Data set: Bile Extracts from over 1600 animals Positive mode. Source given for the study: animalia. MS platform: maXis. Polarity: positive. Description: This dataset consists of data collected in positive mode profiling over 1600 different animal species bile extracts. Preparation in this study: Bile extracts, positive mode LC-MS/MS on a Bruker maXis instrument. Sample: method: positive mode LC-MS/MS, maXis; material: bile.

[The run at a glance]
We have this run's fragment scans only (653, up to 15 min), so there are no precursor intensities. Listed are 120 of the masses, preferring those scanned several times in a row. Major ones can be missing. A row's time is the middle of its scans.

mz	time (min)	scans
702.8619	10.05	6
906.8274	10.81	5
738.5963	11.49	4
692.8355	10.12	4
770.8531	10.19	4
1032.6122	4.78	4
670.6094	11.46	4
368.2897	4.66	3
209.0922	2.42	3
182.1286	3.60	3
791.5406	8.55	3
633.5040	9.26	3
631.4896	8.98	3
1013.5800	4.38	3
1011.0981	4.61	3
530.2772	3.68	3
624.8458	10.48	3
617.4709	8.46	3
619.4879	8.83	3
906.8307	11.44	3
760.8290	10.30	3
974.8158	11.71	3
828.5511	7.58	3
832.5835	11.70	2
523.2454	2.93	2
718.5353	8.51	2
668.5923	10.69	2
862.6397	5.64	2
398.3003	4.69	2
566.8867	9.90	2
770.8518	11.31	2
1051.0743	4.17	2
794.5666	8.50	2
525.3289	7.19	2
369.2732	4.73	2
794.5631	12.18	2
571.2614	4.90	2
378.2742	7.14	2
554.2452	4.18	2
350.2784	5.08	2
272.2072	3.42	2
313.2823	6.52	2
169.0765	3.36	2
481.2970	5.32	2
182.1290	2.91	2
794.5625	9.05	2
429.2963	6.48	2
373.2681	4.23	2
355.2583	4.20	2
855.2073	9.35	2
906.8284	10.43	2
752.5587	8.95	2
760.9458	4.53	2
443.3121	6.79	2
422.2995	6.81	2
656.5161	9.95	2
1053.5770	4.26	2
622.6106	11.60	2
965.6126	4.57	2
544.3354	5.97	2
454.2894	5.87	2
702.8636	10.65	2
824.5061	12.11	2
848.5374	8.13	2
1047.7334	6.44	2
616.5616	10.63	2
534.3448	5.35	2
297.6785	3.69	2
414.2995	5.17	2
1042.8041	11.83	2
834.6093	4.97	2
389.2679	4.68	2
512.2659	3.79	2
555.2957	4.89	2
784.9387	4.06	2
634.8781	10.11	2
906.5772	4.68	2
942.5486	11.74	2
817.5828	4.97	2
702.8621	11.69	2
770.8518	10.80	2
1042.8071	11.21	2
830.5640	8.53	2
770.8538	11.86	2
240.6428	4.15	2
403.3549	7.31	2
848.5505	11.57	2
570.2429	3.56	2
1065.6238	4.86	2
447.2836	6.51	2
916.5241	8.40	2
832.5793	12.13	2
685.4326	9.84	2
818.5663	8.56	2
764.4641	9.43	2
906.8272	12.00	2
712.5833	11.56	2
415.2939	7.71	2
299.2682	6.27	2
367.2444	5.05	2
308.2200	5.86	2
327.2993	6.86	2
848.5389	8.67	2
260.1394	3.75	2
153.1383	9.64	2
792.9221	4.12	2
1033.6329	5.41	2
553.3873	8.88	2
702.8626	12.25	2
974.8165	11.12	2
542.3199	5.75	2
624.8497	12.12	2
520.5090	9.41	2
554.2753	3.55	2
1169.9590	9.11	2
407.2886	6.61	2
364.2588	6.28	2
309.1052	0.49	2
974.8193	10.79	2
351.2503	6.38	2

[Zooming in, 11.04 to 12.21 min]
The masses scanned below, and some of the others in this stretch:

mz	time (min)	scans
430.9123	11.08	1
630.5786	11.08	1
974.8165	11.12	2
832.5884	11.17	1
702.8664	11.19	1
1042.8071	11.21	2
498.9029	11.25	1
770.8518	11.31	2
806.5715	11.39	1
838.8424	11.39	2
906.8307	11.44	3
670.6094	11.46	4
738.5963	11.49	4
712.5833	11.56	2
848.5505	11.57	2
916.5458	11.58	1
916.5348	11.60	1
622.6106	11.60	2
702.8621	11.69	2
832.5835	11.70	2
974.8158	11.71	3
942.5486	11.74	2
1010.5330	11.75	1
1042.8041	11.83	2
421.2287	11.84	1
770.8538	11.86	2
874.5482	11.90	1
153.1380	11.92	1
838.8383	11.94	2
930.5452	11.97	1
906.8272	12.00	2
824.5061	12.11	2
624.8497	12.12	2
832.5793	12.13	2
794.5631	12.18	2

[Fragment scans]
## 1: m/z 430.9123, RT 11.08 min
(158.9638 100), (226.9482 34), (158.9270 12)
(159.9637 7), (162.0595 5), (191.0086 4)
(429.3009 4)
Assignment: Reads as salt cluster ion. (p = 0.80)

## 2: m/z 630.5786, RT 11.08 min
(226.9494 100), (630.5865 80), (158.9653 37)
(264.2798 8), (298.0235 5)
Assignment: Reads as inorganic or metal-containing ion. (p = 0.80)

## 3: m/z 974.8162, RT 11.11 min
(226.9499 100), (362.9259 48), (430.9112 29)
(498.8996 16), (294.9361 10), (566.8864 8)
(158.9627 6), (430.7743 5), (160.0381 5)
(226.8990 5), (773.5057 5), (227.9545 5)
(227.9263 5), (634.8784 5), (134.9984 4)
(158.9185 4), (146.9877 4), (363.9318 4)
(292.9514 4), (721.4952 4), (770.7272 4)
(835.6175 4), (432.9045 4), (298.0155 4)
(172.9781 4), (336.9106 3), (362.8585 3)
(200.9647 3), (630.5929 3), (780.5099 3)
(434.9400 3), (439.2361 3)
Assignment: Reads as salt cluster ion. (p = 0.65)

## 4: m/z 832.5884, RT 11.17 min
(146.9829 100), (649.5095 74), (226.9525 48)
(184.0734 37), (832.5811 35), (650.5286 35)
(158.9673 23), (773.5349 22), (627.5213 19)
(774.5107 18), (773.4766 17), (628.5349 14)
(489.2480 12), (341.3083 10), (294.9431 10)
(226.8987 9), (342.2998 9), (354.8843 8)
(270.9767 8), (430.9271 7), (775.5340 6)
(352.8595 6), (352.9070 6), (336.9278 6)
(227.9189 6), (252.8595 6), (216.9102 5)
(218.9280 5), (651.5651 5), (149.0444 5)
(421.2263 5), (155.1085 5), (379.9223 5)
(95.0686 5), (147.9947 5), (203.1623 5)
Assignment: Best ion formula, uncertain: C46H84NNaO8P+. This scan alone may not settle the call. (p = 0.65)

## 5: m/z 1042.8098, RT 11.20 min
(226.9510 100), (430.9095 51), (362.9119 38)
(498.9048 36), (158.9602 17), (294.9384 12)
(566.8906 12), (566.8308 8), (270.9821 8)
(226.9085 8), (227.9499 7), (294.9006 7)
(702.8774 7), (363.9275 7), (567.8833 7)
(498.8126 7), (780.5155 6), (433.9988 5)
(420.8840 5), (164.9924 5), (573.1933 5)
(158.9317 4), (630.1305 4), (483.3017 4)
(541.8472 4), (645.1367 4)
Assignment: Best ion formula, uncertain: C64H109NNaO8+. This ion alone may not settle the call. Much of the strong signal is not assigned to this ion.

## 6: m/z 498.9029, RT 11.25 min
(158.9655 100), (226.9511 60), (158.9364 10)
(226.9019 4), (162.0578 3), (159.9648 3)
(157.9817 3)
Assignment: Reads as salt cluster ion. (p = 0.80)

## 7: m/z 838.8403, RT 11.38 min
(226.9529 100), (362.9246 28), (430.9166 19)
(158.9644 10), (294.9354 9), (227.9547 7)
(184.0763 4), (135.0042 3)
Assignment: Reads as salt cluster ion. (p = 0.89)

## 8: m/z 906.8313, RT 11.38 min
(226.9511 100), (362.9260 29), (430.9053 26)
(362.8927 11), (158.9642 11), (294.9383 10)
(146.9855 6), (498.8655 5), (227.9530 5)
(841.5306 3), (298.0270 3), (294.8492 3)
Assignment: Reads as salt cluster ion. This scan alone may not settle the call. (p = 0.84)

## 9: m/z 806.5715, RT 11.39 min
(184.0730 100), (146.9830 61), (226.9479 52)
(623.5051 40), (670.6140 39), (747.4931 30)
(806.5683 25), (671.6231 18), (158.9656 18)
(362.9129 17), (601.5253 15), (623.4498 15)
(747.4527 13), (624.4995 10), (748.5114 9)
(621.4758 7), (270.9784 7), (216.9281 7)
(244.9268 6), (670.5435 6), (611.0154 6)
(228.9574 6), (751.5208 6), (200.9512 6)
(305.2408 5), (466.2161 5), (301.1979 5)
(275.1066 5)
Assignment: Likely the lipid PC 38:6 (C46H80NO8P, [M+H]+). (p = 0.76)

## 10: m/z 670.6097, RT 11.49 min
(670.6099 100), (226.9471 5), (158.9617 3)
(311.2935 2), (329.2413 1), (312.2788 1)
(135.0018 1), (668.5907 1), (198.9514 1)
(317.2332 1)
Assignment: Reads as inorganic or metal-containing ion. This scan alone may not settle the call. (p = 0.68)

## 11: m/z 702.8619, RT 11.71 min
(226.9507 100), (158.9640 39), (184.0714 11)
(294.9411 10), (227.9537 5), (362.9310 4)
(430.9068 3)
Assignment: Reads as salt cluster ion. (p = 0.82)

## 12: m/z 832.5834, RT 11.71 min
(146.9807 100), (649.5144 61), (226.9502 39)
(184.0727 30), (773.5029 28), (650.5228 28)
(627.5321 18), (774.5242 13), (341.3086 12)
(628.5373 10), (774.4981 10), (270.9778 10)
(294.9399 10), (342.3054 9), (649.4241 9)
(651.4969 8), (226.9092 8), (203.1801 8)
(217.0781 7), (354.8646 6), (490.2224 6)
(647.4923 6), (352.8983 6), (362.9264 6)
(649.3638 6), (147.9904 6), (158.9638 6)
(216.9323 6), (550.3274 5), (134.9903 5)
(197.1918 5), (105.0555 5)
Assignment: Assigned product ions: 774.4981 C44H73NO8P+, 773.5029 C45H74O8P+, 649.4241 C37H62O7P+. Best ion formula, uncertain: C48H83NO8P+. (p = 0.76)

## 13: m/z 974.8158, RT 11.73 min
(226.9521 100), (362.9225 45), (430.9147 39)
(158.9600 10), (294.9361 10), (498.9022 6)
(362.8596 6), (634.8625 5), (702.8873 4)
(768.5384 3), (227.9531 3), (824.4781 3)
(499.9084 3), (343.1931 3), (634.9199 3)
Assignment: Reads as salt cluster ion. (p = 0.65)

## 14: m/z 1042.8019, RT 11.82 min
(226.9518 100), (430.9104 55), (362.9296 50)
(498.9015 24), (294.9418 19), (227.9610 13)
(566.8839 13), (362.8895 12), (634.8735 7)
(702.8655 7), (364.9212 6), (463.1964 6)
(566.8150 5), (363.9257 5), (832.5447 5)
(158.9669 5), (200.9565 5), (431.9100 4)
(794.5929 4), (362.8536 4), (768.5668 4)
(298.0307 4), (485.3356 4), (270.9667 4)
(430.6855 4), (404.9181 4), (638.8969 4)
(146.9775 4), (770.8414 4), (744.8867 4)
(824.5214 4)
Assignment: Reads as salt cluster ion. (p = 0.95)

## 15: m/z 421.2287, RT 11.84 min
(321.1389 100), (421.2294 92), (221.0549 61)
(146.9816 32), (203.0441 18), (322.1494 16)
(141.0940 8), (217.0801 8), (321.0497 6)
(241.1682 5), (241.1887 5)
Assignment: Likely formula C18H39O7P ([M+Na]+, ion C18H39NaO7P+). (p = 0.97). Class: Organic phosphoric acids and derivatives.
Candidates for C18H39O7P [M+Na]+, with the chance of each:
Tri(butoxyethyl)phosphate, CCCCOCCOP(=O)(OCCOCCCC)OCCOCCCC (17%)
none of these (83%)

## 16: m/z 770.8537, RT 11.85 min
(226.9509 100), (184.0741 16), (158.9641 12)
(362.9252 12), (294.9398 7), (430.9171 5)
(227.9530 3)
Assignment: Reads as salt cluster ion. (p = 0.90)

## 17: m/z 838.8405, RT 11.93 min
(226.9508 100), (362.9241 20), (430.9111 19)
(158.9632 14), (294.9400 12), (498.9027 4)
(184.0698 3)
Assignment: Reads as salt cluster ion. (p = 0.89)

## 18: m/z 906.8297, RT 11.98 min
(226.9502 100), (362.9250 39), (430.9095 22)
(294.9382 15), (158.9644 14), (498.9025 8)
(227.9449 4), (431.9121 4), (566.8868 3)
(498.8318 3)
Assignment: Reads as salt cluster ion. (p = 0.90)

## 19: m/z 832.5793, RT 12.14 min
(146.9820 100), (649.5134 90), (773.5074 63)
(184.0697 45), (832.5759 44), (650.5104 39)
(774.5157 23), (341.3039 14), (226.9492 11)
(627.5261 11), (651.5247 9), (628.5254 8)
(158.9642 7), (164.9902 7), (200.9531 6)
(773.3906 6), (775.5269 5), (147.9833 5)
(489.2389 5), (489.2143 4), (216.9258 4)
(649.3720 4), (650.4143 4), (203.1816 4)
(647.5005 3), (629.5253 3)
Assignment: Assigned ions: 773.5074 C43H75NaO8P+, 146.9820 C2H5NaO4P+. Best ion formula, uncertain: C46H84NNaO8P+. (p = 0.61) Class: Glycerophospholipids.

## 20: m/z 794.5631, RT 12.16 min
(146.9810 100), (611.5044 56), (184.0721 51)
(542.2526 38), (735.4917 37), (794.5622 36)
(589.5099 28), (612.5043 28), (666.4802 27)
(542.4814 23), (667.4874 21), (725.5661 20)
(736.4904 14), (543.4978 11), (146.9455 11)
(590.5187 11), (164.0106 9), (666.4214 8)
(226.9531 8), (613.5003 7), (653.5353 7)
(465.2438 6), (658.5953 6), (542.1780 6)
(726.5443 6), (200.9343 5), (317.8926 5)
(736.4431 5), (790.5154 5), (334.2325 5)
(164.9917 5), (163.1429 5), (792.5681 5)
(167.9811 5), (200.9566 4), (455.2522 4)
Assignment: Best ion formula, uncertain: C45H81NO8P+. (p = 0.76)

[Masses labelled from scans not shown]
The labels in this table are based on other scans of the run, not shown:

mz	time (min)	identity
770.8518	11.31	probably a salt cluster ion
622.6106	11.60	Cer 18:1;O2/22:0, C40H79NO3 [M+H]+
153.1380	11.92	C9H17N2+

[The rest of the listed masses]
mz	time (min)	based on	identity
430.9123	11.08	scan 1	probably a salt cluster ion
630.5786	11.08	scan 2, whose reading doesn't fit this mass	not assigned
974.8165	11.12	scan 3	probably a salt cluster ion
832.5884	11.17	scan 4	tentatively C46H84NNaO8P+
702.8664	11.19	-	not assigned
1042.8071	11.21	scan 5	tentatively C64H109NNaO8+ (the spectrum may be mixed)
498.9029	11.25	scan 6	probably a salt cluster ion
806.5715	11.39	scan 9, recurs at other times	likely PC 38:6, C46H80NO8P [M+H]+ (perhaps background, or a peak's tail)
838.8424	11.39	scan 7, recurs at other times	probably a salt cluster ion (perhaps background, or a peak's tail)
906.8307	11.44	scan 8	probably a salt cluster ion
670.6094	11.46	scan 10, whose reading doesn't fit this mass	not assigned
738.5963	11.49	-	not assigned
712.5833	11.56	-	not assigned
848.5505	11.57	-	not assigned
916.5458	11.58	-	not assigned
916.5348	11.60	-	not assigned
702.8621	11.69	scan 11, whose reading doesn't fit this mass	not assigned
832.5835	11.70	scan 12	tentatively C48H83NO8P+
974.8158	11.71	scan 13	probably a salt cluster ion
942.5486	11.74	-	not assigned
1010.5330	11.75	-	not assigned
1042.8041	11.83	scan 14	probably a salt cluster ion
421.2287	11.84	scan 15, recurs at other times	probably C18H39O7P [M+Na]+ (perhaps background, or a peak's tail)
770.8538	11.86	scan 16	probably a salt cluster ion
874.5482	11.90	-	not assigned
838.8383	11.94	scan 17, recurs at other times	probably a salt cluster ion (perhaps background, or a peak's tail)
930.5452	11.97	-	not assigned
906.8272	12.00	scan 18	probably a salt cluster ion
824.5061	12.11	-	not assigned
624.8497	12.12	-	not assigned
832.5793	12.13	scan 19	tentatively C46H84NNaO8P+
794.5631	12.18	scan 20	tentatively C45H81NO8P+